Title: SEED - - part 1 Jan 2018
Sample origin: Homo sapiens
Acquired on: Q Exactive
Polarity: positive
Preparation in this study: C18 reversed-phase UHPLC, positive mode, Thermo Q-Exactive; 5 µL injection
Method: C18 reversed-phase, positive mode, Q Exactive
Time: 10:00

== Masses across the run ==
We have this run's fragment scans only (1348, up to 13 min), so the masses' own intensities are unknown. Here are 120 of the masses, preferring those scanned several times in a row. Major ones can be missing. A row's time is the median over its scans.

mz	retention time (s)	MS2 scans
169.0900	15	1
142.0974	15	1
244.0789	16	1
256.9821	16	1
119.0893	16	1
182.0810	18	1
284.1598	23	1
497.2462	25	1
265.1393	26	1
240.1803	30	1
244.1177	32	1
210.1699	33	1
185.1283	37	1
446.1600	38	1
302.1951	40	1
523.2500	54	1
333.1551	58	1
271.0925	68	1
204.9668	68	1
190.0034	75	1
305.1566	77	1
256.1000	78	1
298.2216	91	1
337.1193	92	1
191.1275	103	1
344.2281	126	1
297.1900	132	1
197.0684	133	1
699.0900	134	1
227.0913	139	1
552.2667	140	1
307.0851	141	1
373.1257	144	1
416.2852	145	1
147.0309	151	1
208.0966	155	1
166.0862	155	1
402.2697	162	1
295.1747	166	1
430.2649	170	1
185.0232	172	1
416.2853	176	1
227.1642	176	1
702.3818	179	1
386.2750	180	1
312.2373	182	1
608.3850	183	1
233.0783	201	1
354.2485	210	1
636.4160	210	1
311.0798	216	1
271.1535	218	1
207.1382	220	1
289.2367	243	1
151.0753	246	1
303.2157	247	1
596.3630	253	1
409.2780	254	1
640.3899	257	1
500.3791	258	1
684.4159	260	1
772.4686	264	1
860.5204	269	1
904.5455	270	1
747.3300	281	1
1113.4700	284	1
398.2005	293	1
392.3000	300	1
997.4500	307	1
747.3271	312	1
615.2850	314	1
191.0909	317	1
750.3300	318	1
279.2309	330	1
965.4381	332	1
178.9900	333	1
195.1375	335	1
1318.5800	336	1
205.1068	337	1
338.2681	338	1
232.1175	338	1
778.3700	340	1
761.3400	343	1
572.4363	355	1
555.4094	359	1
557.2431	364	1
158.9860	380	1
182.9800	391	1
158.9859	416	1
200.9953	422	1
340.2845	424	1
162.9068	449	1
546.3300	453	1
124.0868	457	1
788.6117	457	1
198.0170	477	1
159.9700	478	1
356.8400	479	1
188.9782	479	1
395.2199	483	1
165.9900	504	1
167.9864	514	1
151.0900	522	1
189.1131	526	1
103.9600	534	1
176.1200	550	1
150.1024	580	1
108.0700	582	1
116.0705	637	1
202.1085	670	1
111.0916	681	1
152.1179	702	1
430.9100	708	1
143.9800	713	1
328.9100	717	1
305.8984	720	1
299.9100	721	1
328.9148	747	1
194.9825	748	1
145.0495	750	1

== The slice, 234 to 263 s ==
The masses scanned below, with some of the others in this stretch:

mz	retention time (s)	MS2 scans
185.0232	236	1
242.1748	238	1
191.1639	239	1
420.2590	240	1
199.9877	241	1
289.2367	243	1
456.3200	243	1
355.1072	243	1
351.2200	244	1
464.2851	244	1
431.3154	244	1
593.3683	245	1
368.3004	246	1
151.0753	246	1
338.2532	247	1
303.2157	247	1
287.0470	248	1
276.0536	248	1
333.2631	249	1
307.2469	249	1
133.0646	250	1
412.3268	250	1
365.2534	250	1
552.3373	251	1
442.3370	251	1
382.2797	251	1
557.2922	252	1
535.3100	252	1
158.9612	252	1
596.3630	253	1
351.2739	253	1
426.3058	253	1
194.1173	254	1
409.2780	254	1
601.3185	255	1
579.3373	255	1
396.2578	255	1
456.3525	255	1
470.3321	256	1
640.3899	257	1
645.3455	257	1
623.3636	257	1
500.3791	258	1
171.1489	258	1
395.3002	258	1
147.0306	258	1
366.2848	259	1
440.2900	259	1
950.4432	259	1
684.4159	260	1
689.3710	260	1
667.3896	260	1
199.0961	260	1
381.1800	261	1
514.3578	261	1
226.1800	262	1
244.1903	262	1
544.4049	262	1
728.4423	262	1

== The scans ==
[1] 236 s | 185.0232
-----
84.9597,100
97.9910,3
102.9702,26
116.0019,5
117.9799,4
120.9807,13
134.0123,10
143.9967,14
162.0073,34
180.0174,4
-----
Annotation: Probably not a sample metabolite as such: calcium adduct ion, CaC5H9N2O3+. (p = 0.93)

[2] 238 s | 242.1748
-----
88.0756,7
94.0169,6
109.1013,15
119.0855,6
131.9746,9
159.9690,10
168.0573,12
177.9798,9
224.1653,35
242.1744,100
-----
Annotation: Composition C13H24NO3+; not identified further. (p = 0.98).
Assigned peaks:
  88.0756 C4H10NO+ (loss of C9H14O2)
  109.1013 C8H13+ (loss of C5H11NO3)
  119.0855 C9H11+
  224.1653 C13H22NO2+ (loss of H2O)
  242.1744 precursor

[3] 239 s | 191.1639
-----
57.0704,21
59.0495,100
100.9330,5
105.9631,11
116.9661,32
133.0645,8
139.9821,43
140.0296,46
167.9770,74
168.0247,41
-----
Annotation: Ion C10H23O3+, likely [M+H]+ of C10H22O3; structure open. Much of the strong signal is not assigned to this ion.

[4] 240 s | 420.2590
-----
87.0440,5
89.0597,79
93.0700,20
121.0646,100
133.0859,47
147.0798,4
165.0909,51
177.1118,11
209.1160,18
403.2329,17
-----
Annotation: [M+NH4]+ of C20H34O8, probably OCCOCCOCCOCCOCCOCCOCCOc1ccccc1. (p = 0.78). Likely class: Phenol ethers.
Assigned peaks:
  87.0440 C4H7O2+
  89.0597 C4H9O2+ (piece *CCOCCO)
  93.0700 C7H9+
  121.0646 C8H9O+ (piece *CCOc1ccccc1)
  133.0859 C6H13O3+ (piece *CCOCCOCCO)
  147.0798 C10H11O+
  165.0909 C10H13O2+ (piece *CCOCCOc1ccccc1)
  177.1118 C8H17O4+ (piece *CCOCCOCCOCCO)
  403.2329 C20H35O8+ (loss of NH3)
Structure candidates for C20H34O8 [M+NH4]+, most likely first:
  OCCOCCOCCOCCOCCOCCOCCOc1ccccc1: 0.78
  other: 0.22

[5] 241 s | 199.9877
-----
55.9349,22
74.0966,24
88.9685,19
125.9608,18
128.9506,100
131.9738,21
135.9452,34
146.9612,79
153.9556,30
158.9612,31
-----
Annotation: Likely inorganic or metal-containing ion. (p = 0.80)

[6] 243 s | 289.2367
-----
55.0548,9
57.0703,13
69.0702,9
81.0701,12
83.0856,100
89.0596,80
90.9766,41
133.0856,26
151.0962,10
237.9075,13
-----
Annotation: Ion C16H33O4+, likely [M+H]+ of C16H32O4; structure open. (p = 0.78).
Assigned peaks:
  55.0548 C4H7+
  57.0703 C4H9+
  69.0702 C5H9+
  81.0701 C6H9+
  83.0856 C6H11+
  151.0962 C6H15O4+ (loss of C10H18)
Structure candidates for C16H32O4 [M+H]+, most likely first:
  CC1CCC(C(C)C)C(OCCOCCOCCO)C1: 0.39
  2-[2-[2-[(E)-dec-5-enoxy]ethoxy]ethoxy]ethanol, CCCCC=CCCCCOCCOCCOCCO: 0.11
  other: 0.50

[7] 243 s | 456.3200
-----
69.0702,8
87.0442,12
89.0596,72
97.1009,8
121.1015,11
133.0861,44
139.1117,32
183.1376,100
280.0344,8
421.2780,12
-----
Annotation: Low-mass fragments fit 139.1117 C9H15O+, 133.0861 C6H13O3+, 121.1015 C9H13+, 97.1009 C7H13+, 89.0596 C4H9O2+, 87.0442 C4H7O2+, 69.0702 C5H9+.

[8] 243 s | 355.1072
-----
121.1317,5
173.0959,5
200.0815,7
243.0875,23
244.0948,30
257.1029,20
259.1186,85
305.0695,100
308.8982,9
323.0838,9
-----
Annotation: Ion C14H19N4O5S+, likely [M+H]+ of C14H18N4O5S; structure open. (p = 0.94).
Assigned peaks:
  173.0959 C12H13O+ (loss of C2H6N4O4S)
  200.0815 C11H10N3O+ (loss of C3H9NO4S)
  243.0875 C12H11N4O2+
  244.0948 C12H12N4O2+•
  257.1029 C13H13N4O2+
  259.1186 C13H15N4O2+ (loss of CH4O3S)
  305.0695 C13H13N4O3S+

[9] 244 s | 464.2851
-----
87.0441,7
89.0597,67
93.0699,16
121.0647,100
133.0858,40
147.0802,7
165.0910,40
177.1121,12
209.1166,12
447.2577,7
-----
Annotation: Tentatively OCCOCCOCCOCCOCCOCCOCCOCCOc1ccccc1 (C22H38O9, [M+NH4]+). (p = 0.68).
Assigned peaks:
  87.0441 C4H7O2+
  89.0597 C4H9O2+
  93.0699 C7H9+
  121.0647 C8H9O+
  133.0858 C6H13O3+
  147.0802 C10H11O+
  165.0910 C10H13O2+
  177.1121 C8H17O4+
  209.1166 C12H17O3+
  447.2577 C22H39O9+ (loss of NH3)
Structure candidates for C22H38O9 [M+NH4]+, most likely first:
  OCCOCCOCCOCCOCCOCCOCCOCCOc1ccccc1: 0.68
  other: 0.32

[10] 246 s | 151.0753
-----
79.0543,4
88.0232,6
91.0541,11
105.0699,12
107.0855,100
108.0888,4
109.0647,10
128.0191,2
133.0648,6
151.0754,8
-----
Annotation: Ion C9H11O2+, likely [M+H]+ of C9H10O2; structure open. (p = 0.98). Likely class: Benzene and substituted derivatives.
Assigned peaks:
  91.0541 C7H7+ (loss of C2H4O2)
  105.0699 C8H9+ (loss of CH2O2)
  107.0855 C8H11+ (loss of CO2)
  109.0647 C7H9O+ (loss of C2H2O)
  133.0648 C9H9O+ (loss of H2O)
  151.0754 precursor
Structure candidates for C9H10O2 [M+H]+, most likely first:
  3,4-Dimethylbenzoic acid, Cc1ccc(C(=O)O)cc1C: 0.23
  Hydrocinnamic acid, O=C(O)CCc1ccccc1: 0.09
  3,5-dimethylbenzoic acid, Cc1cc(C)cc(C(=O)O)c1: 0.08
  2,3-dimethylbenzoic acid, Cc1cccc(C(=O)O)c1C: 0.07
  2,4-dimethylbenzoic acid, Cc1ccc(C(=O)O)c(C)c1: 0.05
  other: 0.48

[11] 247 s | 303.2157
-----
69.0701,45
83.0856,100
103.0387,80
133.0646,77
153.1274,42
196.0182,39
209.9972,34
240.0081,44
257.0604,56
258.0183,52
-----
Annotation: Ion formula probably C16H31O5+. (p = 0.64).
Assigned peaks:
  69.0701 C5H9+
  83.0856 C6H11+
  103.0387 C4H7O3+
  133.0646 C9H9O+
  153.1274 C10H17O+ (loss of C6H14O4)

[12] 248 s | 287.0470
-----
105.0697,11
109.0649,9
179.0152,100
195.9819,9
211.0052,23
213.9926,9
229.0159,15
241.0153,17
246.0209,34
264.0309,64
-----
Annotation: Probably not a sample metabolite as such: iron adduct ion, FeC13H15N2O2+. (p = 0.63)

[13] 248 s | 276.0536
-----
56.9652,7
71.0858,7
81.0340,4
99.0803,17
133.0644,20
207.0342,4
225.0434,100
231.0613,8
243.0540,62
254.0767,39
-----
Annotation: Likely siloxane background ion. (p = 0.95)

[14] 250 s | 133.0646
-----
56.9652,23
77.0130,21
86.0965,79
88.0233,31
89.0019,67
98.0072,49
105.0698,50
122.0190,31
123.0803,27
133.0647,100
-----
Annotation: Neutral losses: CO to 105.0698. Low-mass fragments fit 105.0698 C8H9+, 86.0965 C5H12N+.

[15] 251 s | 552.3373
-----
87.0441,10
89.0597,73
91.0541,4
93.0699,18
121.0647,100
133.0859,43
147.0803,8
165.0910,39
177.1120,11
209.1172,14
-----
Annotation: [M+NH4]+ of C26H46O11, probably OCCOCCOCCOCCOCCOCCOCCOCCOCCOCCOc1ccccc1. (p = 0.74).
Assigned peaks:
  87.0441 C4H7O2+
  89.0597 C4H9O2+ (piece *CCOCCO)
  91.0541 C7H7+
  93.0699 C7H9+
  121.0647 C8H9O+ (piece *CCOc1ccccc1)
  133.0859 C6H13O3+ (piece *CCOCCOCCO)
  147.0803 C10H11O+
  165.0910 C10H13O2+ (piece *CCOCCOc1ccccc1)
  177.1120 C8H17O4+ (piece *CCOCCOCCOCCO)
  209.1172 C12H17O3+ (piece *CCOCCOCCOc1ccccc1)
Structure candidates for C26H46O11 [M+NH4]+, most likely first:
  OCCOCCOCCOCCOCCOCCOCCOCCOCCOCCOc1ccccc1: 0.74
  other: 0.26

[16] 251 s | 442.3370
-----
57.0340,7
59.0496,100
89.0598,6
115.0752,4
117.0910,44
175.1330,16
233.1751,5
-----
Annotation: [M+NH4]+ of C21H44O8, probably PPG (7), CC(O)COC(C)COC(C)COC(C)COC(C)COC(C)COC(C)CO. (p = 0.86). Likely class: Organooxygen compounds.
Assigned peaks:
  57.0340 C3H5O+
  59.0496 C3H7O+
  89.0598 C4H9O2+ (piece *COC(C)CO)
  117.0910 C6H13O2+
  175.1330 C9H19O3+
  233.1751 C12H25O4+
Structure candidates for C21H44O8 [M+NH4]+, most likely first:
  PPG (7), CC(O)COC(C)COC(C)COC(C)COC(C)COC(C)COC(C)CO: 0.86
  CC(O)COCC(C)OCC(C)OCC(C)OCC(C)OCC(C)OCC(C)O: 0.03
  other: 0.11

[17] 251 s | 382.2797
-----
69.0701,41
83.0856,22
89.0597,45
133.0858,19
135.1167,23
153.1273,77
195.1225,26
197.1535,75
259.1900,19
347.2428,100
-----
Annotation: Tentatively O=C(CCCCCCCCCO)OCCOCCOCCOCCO or a related isomer (C18H36O7, [M+NH4]+). (p = 0.51).
Assigned peaks:
  69.0701 C5H9+
  83.0856 C6H11+
  89.0597 C4H9O2+
  133.0858 C6H13O3+
  135.1167 C10H15+
  153.1273 C10H17O+
  195.1225 C8H19O5+ (loss of C10H21NO2)
  197.1535 C12H21O2+
  347.2428 C18H35O6+ (loss of H2O + NH3)
Structure candidates for C18H36O7 [M+NH4]+, most likely first:
  O=C(CCCCCCCCCO)OCCOCCOCCOCCO: 0.37
  other: 0.63

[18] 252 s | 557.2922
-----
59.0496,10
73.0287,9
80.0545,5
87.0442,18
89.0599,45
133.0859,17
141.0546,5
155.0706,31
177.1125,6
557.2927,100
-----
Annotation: Elutes with scan 15, and the two masses fit one molecule, C26H46O11, as [M+NH4]+ there and [M+Na]+ here. Tentatively OCCOCCOCCOCCOCCOCCOCCOCCOCCOCCOc1ccccc1 (C26H46O11, [M+Na]+). Another ion of the same compound would help confirm this. (p = 0.70).
Assigned peaks:
  59.0496 C3H7O+
  73.0287 C3H5O2+
  87.0442 C4H7O2+
  89.0599 C4H9O2+
  133.0859 C6H13O3+
  141.0546 C7H9O3+
  155.0706 C8H11O3+
  177.1125 C8H17O4+
  557.2927 precursor

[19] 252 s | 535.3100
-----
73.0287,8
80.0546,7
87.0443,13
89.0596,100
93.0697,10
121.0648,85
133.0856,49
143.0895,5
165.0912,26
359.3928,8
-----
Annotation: Elutes with scan 15, and together they fit one molecule, C26H46O11, as [M+NH4]+ there and [M+H]+ here. [M+H]+ of C26H46O11, probably OCCOCCOCCOCCOCCOCCOCCOCCOCCOCCOc1ccccc1. (p = 0.71).
Assigned peaks:
  73.0287 C3H5O2+
  87.0443 C4H7O2+
  89.0596 C4H9O2+ (piece *CCOCCO)
  93.0697 C7H9+
  121.0648 C8H9O+ (piece *CCOc1ccccc1)
  133.0856 C6H13O3+ (piece *CCOCCOCCO)
  165.0912 C10H13O2+ (piece *CCOCCOc1ccccc1)
Structure candidates for C26H46O11 [M+H]+, most likely first:
  OCCOCCOCCOCCOCCOCCOCCOCCOCCOCCOc1ccccc1: 0.71
  other: 0.29

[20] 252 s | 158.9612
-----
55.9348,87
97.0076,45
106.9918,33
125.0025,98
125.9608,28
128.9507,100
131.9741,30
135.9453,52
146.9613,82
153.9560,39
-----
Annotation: Likely inorganic or metal-containing ion. (p = 0.80)

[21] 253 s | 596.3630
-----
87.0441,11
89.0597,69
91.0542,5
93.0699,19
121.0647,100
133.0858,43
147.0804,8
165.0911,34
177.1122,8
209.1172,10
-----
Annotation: [M+NH4]+ of C28H50O12, probably OCCOCCOCCOCCOCCOCCOCCOCCOCCOCCOCCOc1ccccc1. (p = 0.77).
Assigned peaks:
  87.0441 C4H7O2+
  89.0597 C4H9O2+ (piece *CCOCCO)
  91.0542 C7H7+
  93.0699 C7H9+
  121.0647 C8H9O+ (piece *CCOc1ccccc1)
  133.0858 C6H13O3+ (piece *CCOCCOCCO)
  147.0804 C10H11O+
  165.0911 C10H13O2+ (piece *CCOCCOc1ccccc1)
  177.1122 C8H17O4+ (piece *CCOCCOCCOCCO)
  209.1172 C12H17O3+ (piece *CCOCCOCCOc1ccccc1)
Structure candidates for C28H50O12 [M+NH4]+, most likely first:
  OCCOCCOCCOCCOCCOCCOCCOCCOCCOCCOCCOc1ccccc1: 0.77
  other: 0.23

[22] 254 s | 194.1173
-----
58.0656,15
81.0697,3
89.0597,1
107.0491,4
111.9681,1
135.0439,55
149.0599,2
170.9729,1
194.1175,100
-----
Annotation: Tentatively (4-carboxyphenyl)methyl-trimethylazanium, C[N+](C)(C)Cc1ccc(C(=O)O)cc1 (C11H16NO2, [M]+). (p = 0.57).
Assigned peaks:
  58.0656 C3H8N+ (loss of C8H8O2)
  81.0697 C6H9+ (loss of C5H7NO2)
  107.0491 C7H7O+ (loss of C4H9NO)
  135.0439 C8H7O2+ (loss of C3H9N)
  194.1175 precursor
Structure candidates for C11H16NO2 [M]+, most likely first:
  (4-carboxyphenyl)methyl-trimethylazanium, C[N+](C)(C)Cc1ccc(C(=O)O)cc1: 0.57
  (3-carboxyphenyl)methyl-trimethylazanium, C[N+](C)(C)Cc1cccc(C(=O)O)c1: 0.06
  other: 0.37

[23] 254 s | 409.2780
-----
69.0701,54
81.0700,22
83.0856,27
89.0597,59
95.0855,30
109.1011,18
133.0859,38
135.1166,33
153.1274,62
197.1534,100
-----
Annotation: Tentatively CCCCCCCC(=O)OCCOCCOCCOCCOCCOCCO or a related isomer (C20H40O8, [M+H]+). (p = 0.50). Likely class: Fatty Acyls.
Assigned peaks:
  69.0701 C5H9+
  81.0700 C6H9+
  83.0856 C6H11+
  89.0597 C4H9O2+
  95.0855 C7H11+
  109.1011 C8H13+
  133.0859 C6H13O3+
  135.1166 C10H15+
  153.1274 C10H17O+
  197.1534 C12H21O2+

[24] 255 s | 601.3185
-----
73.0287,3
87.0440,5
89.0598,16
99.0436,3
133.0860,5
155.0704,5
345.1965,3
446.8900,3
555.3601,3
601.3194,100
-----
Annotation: Comes out with scan 21, and the two masses fit one molecule, C28H50O12, as [M+NH4]+ there and [M+Na]+ here. Tentatively OCCOCCOCCOCCOCCOCCOCCOCCOCCOCCOCCOc1ccccc1 (C28H50O12, [M+Na]+). (p = 0.62). Likely class: Phenol ethers. Another ion of the same compound would help confirm this.
Assigned peaks:
  73.0287 C3H5O2+
  87.0440 C4H7O2+
  89.0598 C4H9O2+
  99.0436 C5H7O2+
  133.0860 C6H13O3+
  155.0704 C8H11O3+
  601.3194 precursor

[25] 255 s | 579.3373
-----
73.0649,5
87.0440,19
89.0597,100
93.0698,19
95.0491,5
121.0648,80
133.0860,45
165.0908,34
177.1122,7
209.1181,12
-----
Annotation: Comes out with scan 21, and together they fit one molecule, C28H50O12, as [M+NH4]+ there and [M+H]+ here. Tentatively OCCOCCOCCOCCOCCOCCOCCOCCOCCOCCOCCOc1ccccc1 (C28H50O12, [M+H]+). (p = 0.67). Likely class: Phenol ethers.
Assigned peaks:
  73.0649 C4H9O+
  87.0440 C4H7O2+
  89.0597 C4H9O2+
  93.0698 C7H9+
  95.0491 C6H7O+
  121.0648 C8H9O+
  133.0860 C6H13O3+
  165.0908 C10H13O2+
  177.1122 C8H17O4+
  209.1181 C12H17O3+
Structure candidates for C28H50O12 [M+H]+, most likely first:
  OCCOCCOCCOCCOCCOCCOCCOCCOCCOCCOCCOc1ccccc1: 0.67
  other: 0.33

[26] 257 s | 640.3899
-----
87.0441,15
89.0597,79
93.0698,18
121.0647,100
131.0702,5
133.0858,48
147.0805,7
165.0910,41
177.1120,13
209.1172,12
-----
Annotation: [M+NH4]+ of C30H54O13, probably OCCOCCOCCOCCOCCOCCOCCOCCOCCOCCOCCOCCOc1ccccc1. (p = 0.75). Likely class: Phenol ethers.
Assigned peaks:
  87.0441 C4H7O2+
  89.0597 C4H9O2+ (piece *CCOCCO)
  93.0698 C7H9+
  121.0647 C8H9O+ (piece *CCOc1ccccc1)
  131.0702 C6H11O3+
  133.0858 C6H13O3+ (piece *CCOCCOCCO)
  147.0805 C10H11O+
  165.0910 C10H13O2+ (piece *CCOCCOc1ccccc1)
  177.1120 C8H17O4+ (piece *CCOCCOCCOCCO)
  209.1172 C12H17O3+ (piece *CCOCCOCCOc1ccccc1)
Structure candidates for C30H54O13 [M+NH4]+, most likely first:
  OCCOCCOCCOCCOCCOCCOCCOCCOCCOCCOCCOCCOc1ccccc1: 0.75
  other: 0.25

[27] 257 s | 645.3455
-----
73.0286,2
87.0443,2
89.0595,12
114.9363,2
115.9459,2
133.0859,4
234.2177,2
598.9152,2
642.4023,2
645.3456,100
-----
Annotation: Elutes with scan 26, and together they fit one molecule, C30H54O13, as [M+NH4]+ there and [M+Na]+ here. Tentatively OCCOCCOCCOCCOCCOCCOCCOCCOCCOCCOCCOCCOc1ccccc1 (C30H54O13, [M+Na]+). Another ion of the same compound would help confirm this. (p = 0.66).
Assigned peaks:
  73.0286 C3H5O2+
  87.0443 C4H7O2+
  89.0595 C4H9O2+
  133.0859 C6H13O3+
  645.3456 precursor

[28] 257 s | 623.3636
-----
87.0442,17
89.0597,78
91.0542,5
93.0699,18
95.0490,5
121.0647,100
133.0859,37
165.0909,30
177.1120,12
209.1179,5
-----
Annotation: Comes out with scan 26, and together they fit one molecule, C30H54O13, as [M+NH4]+ there and [M+H]+ here. [M+H]+ of C30H54O13, probably OCCOCCOCCOCCOCCOCCOCCOCCOCCOCCOCCOCCOc1ccccc1. (p = 0.72).
Assigned peaks:
  87.0442 C4H7O2+
  89.0597 C4H9O2+ (piece *CCOCCO)
  91.0542 C7H7+
  93.0699 C7H9+
  95.0490 C6H7O+ (piece *Oc1ccccc1)
  121.0647 C8H9O+ (piece *CCOc1ccccc1)
  133.0859 C6H13O3+ (piece *CCOCCOCCO)
  165.0909 C10H13O2+ (piece *CCOCCOc1ccccc1)
  177.1120 C8H17O4+ (piece *CCOCCOCCOCCO)
  209.1179 C12H17O3+ (piece *CCOCCOCCOc1ccccc1)
Structure candidates for C30H54O13 [M+H]+, most likely first:
  OCCOCCOCCOCCOCCOCCOCCOCCOCCOCCOCCOCCOc1ccccc1: 0.72
  other: 0.28

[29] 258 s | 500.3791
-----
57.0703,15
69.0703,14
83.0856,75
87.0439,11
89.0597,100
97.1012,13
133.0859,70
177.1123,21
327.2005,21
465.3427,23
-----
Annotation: Ion C24H54NO9+, likely [M+NH4]+ of C24H50O9; structure open. (p = 1.00).
Assigned peaks:
  57.0703 C4H9+
  69.0703 C5H9+
  83.0856 C6H11+
  87.0439 C4H7O2+
  89.0597 C4H9O2+
  97.1012 C7H13+
  133.0859 C6H13O3+
  177.1123 C8H17O4+
  327.2005 C14H31O8+ (loss of C10H23NO)
  465.3427 C24H49O8+ (loss of H2O + NH3)
Structure candidates for C24H50O9 [M+NH4]+, most likely first:
  CCCCCCCCC(O)COCCOCCOCCOCCOCCOCCOCCO: 0.23
  OCCCCCCCCCCOCCOCCOCCOCCOCCOCCOCCO (in silico): 0.06
  other: 0.71

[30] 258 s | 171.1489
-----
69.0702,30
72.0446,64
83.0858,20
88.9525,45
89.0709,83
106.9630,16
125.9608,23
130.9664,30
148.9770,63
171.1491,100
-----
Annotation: Composition C9H19N2O+; not identified further. (p = 0.96).
Assigned peaks:
  69.0702 C5H9+ (loss of C4H10N2O)
  72.0446 C3H6NO+ (loss of C6H13N)
  83.0858 C6H11+ (loss of C3H8N2O)
  89.0709 C3H9N2O+ (loss of C6H10)
  171.1491 precursor
Structure candidates for C9H18N2O [M+H]+, most likely first:
  3-Cyclohexyl-1,1-dimethylurea, CN(C)C(=O)NC1CCCCC1: 0.37
  other: 0.63

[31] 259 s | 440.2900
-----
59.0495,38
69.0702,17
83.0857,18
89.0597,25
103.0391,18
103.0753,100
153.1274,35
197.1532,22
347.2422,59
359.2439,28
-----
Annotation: Low-mass fragments fit 153.1274 C10H17O+, 103.0753 C5H11O2+, 103.0391 C4H7O3+, 89.0597 C4H9O2+, 83.0857 C6H11+, 69.0702 C5H9+, 59.0495 C3H7O+.

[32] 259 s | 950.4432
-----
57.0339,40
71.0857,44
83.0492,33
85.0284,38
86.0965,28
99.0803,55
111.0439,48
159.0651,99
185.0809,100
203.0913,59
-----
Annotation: Low-mass fragments fit 99.0803 C6H11O+, 86.0965 C5H12N+, 85.0284 C4H5O2+, 83.0492 C5H7O+, 71.0857 C5H11+, 57.0339 C3H5O+.

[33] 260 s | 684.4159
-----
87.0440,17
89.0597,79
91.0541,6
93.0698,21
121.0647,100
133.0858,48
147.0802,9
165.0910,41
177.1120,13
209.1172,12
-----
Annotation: Tentatively OCCOCCOCCOCCOCCOCCOCCOCCOCCOCCOCCOCCOCCOc1ccccc1 (C32H58O14, [M+NH4]+). (p = 0.61).
Assigned peaks:
  87.0440 C4H7O2+
  89.0597 C4H9O2+
  91.0541 C7H7+
  93.0698 C7H9+
  121.0647 C8H9O+
  133.0858 C6H13O3+
  147.0802 C10H11O+
  165.0910 C10H13O2+
  177.1120 C8H17O4+
  209.1172 C12H17O3+
Structure candidates for C32H58O14 [M+NH4]+, most likely first:
  OCCOCCOCCOCCOCCOCCOCCOCCOCCOCCOCCOCCOCCOc1ccccc1: 0.61
  other: 0.39

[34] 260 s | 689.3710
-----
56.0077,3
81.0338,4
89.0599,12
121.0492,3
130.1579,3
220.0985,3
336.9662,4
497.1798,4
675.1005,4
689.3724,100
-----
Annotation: Elutes with scan 33, and the two masses fit one molecule, C32H58O14, as [M+NH4]+ there and [M+Na]+ here. That would make the ion C32H58NaO14+.

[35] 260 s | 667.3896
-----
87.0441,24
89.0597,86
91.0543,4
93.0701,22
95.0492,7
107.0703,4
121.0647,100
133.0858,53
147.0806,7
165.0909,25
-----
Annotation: Elutes with scan 33, and the two masses fit one molecule, C32H58O14, as [M+NH4]+ there and [M+H]+ here. [M+H]+ of C32H58O14, probably OCCOCCOCCOCCOCCOCCOCCOCCOCCOCCOCCOCCOCCOc1ccccc1. (p = 0.72).
Assigned peaks:
  87.0441 C4H7O2+
  89.0597 C4H9O2+ (piece *CCOCCO)
  91.0543 C7H7+
  93.0701 C7H9+
  95.0492 C6H7O+ (piece *Oc1ccccc1)
  107.0703 C4H11O3+ (piece *OCCOCCO)
  121.0647 C8H9O+ (piece *CCOc1ccccc1)
  133.0858 C6H13O3+ (piece *CCOCCOCCO)
  147.0806 C10H11O+
  165.0909 C10H13O2+ (piece *CCOCCOc1ccccc1)
Structure candidates for C32H58O14 [M+H]+, most likely first:
  OCCOCCOCCOCCOCCOCCOCCOCCOCCOCCOCCOCCOCCOc1ccccc1: 0.72
  other: 0.28

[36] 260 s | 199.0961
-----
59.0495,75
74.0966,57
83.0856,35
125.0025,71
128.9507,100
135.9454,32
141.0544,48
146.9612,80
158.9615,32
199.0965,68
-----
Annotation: Ion formula probably C10H15O4+. Another ion of the same compound would help confirm this. Much of the strong signal is not assigned to this ion.

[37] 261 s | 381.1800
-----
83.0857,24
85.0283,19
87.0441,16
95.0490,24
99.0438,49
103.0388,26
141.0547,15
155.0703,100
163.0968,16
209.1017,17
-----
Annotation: Low-mass fragments fit 155.0703 C8H11O3+, 141.0547 C7H9O3+, 103.0388 C4H7O3+, 95.0490 C6H7O+, 87.0441 C4H7O2+, 85.0283 C4H5O2+, 83.0857 C6H11+.

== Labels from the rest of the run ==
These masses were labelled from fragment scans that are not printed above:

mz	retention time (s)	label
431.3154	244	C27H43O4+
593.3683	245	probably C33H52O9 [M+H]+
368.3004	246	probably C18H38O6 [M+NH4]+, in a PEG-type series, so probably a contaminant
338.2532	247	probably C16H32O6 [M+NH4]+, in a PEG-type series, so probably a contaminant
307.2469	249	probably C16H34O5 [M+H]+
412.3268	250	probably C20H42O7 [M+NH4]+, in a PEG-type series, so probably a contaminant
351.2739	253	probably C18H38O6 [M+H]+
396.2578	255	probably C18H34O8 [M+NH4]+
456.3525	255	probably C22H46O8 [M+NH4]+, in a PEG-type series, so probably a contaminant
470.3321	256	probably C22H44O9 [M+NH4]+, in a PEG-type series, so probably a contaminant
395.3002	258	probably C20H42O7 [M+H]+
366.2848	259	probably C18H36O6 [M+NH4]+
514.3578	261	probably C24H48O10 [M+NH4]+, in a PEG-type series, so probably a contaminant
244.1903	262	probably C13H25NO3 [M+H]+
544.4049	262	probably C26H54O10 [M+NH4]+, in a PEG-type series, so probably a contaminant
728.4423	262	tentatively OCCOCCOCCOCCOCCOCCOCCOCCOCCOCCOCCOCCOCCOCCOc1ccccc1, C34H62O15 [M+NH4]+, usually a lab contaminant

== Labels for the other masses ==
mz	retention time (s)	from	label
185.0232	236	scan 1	probably a calcium adduct ion
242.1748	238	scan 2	C13H24NO3+
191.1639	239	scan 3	probably C10H22O3 [M+H]+ (the spectrum may be mixed)
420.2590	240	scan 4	likely OCCOCCOCCOCCOCCOCCOCCOc1ccccc1, C20H34O8 [M+NH4]+, usually a lab contaminant
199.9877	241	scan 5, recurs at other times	probably an inorganic or metal-containing ion (perhaps background, or a peak's tail)
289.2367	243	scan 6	probably C16H32O4 [M+H]+
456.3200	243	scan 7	unknown
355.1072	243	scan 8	probably C14H18N4O5S [M+H]+
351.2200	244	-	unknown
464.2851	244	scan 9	tentatively OCCOCCOCCOCCOCCOCCOCCOCCOc1ccccc1, C22H38O9 [M+NH4]+, usually a lab contaminant
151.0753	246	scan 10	probably C9H10O2 [M+H]+
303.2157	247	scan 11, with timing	probably [M+H-H2O]+ of the molecule that gives 338.2532 (C16H32O6), in a PEG-type series, so probably a contaminant
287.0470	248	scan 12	probably an iron adduct ion
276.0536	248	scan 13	probably a siloxane background ion
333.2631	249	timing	probably [M+H-H2O]+ of the molecule that gives 351.2739 (C18H38O6)
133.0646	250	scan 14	unknown
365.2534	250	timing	probably [M+H]+ of the molecule that gives 382.2797 (tentatively O=C(CCCCCCCCCO)OCCOCCOCCOCCO or an isomer), usually a lab contaminant
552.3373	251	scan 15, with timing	probably [M+NH4]+ of the molecule that gives 535.3100 (likely OCCOCCOCCOCCOCCOCCOCCOCCOCCOCCOc1ccccc1), usually a lab contaminant
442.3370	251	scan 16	likely PPG (7), C21H44O8 [M+NH4]+, usually a lab contaminant
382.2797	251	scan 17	tentatively O=C(CCCCCCCCCO)OCCOCCOCCOCCO or an isomer, C18H36O7 [M+NH4]+, usually a lab contaminant
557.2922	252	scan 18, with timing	probably [M+Na]+ of the molecule that gives 535.3100 (likely OCCOCCOCCOCCOCCOCCOCCOCCOCCOCCOc1ccccc1), usually a lab contaminant
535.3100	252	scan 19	likely OCCOCCOCCOCCOCCOCCOCCOCCOCCOCCOc1ccccc1, C26H46O11 [M+H]+, usually a lab contaminant
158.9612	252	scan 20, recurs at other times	probably an inorganic or metal-containing ion (perhaps background, or a peak's tail)
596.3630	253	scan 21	likely OCCOCCOCCOCCOCCOCCOCCOCCOCCOCCOCCOc1ccccc1, C28H50O12 [M+NH4]+, usually a lab contaminant
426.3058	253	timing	probably [M+NH4]+ of the molecule that gives 409.2780 (tentatively CCCCCCCC(=O)OCCOCCOCCOCCOCCOCCO or an isomer), usually a lab contaminant
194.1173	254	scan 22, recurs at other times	tentatively (4-carboxyphenyl)methyl-trimethylazanium, C11H16NO2 [M]+, usually a lab contaminant (perhaps background, or a peak's tail)
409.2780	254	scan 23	tentatively CCCCCCCC(=O)OCCOCCOCCOCCOCCOCCO or an isomer, C20H40O8 [M+H]+, usually a lab contaminant
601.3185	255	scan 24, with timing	probably [M+Na]+ of the molecule that gives 596.3630 (likely OCCOCCOCCOCCOCCOCCOCCOCCOCCOCCOCCOc1ccccc1), usually a lab contaminant
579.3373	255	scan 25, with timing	probably [M+H]+ of the molecule that gives 596.3630 (likely OCCOCCOCCOCCOCCOCCOCCOCCOCCOCCOCCOc1ccccc1), usually a lab contaminant
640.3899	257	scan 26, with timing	probably [M+NH4]+ of the molecule that gives 623.3636 (C30H54O13), usually a lab contaminant
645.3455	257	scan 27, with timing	probably [M+Na]+ of the molecule that gives 623.3636 (C30H54O13), usually a lab contaminant
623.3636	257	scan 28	likely OCCOCCOCCOCCOCCOCCOCCOCCOCCOCCOCCOCCOc1ccccc1, C30H54O13 [M+H]+, usually a lab contaminant
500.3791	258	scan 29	probably C24H50O9 [M+NH4]+, in a PEG-type series, so probably a contaminant
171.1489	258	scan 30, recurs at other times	C9H19N2O+ (perhaps background, or a peak's tail)
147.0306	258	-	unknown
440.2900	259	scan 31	unknown
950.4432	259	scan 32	unknown
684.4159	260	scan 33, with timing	probably [M+NH4]+ of the molecule that gives 667.3896 (C32H58O14), usually a lab contaminant
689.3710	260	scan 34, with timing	probably [M+Na]+ of the molecule that gives 667.3896 (C32H58O14), usually a lab contaminant
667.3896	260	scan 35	likely OCCOCCOCCOCCOCCOCCOCCOCCOCCOCCOCCOCCOCCOc1ccccc1, C32H58O14 [M+H]+, usually a lab contaminant
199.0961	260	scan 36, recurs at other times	tentatively C10H15O4+ (the spectrum may be mixed) (perhaps background, or a peak's tail)
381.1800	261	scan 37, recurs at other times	unknown (perhaps background, or a peak's tail)
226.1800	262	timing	probably [M+H-H2O]+ of the molecule that gives 244.1903 (C13H25NO3)

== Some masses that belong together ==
- At 247 s, 2 masses probably come from one molecule, C16H32O6, in a PEG-type series, so probably a contaminant: 338.2532 [M+NH4]+ and 303.2157 [M+H-H2O]+.
- At 251 s, 2 masses probably come from one molecule, tentatively O=C(CCCCCCCCCO)OCCOCCOCCOCCO or an isomer (C18H36O7), usually a lab contaminant: 382.2797 [M+NH4]+ and 365.2534 [M+H]+.
- At 252 s, 3 masses probably come from one molecule, likely OCCOCCOCCOCCOCCOCCOCCOCCOCCOCCOc1ccccc1 (C26H46O11), usually a lab contaminant: 535.3100 [M+H]+, 557.2922 [M+Na]+ and 552.3373 [M+NH4]+.
- At 253 s, 3 masses probably come from one molecule, likely OCCOCCOCCOCCOCCOCCOCCOCCOCCOCCOCCOc1ccccc1 (C28H50O12), usually a lab contaminant: 596.3630 [M+NH4]+, 579.3373 [M+H]+ and 601.3185 [M+Na]+.
- At 253 s, 2 masses probably come from one molecule, C18H38O6: 351.2739 [M+H]+ and 333.2631 [M+H-H2O]+.
- At 254 s, 2 masses probably come from one molecule, tentatively CCCCCCCC(=O)OCCOCCOCCOCCOCCOCCO or an isomer (C20H40O8), usually a lab contaminant: 409.2780 [M+H]+ and 426.3058 [M+NH4]+.
- At 257 s, 3 masses probably come from one molecule, likely OCCOCCOCCOCCOCCOCCOCCOCCOCCOCCOCCOCCOc1ccccc1 (C30H54O13), usually a lab contaminant: 623.3636 [M+H]+, 645.3455 [M+Na]+ and 640.3899 [M+NH4]+.
- At 260 s, 3 masses probably come from one molecule, likely OCCOCCOCCOCCOCCOCCOCCOCCOCCOCCOCCOCCOCCOc1ccccc1 (C32H58O14), usually a lab contaminant: 667.3896 [M+H]+, 689.3710 [M+Na]+ and 684.4159 [M+NH4]+.
- At 262 s, 2 masses probably come from one molecule, C13H25NO3: 244.1903 [M+H]+ and 226.1800 [M+H-H2O]+.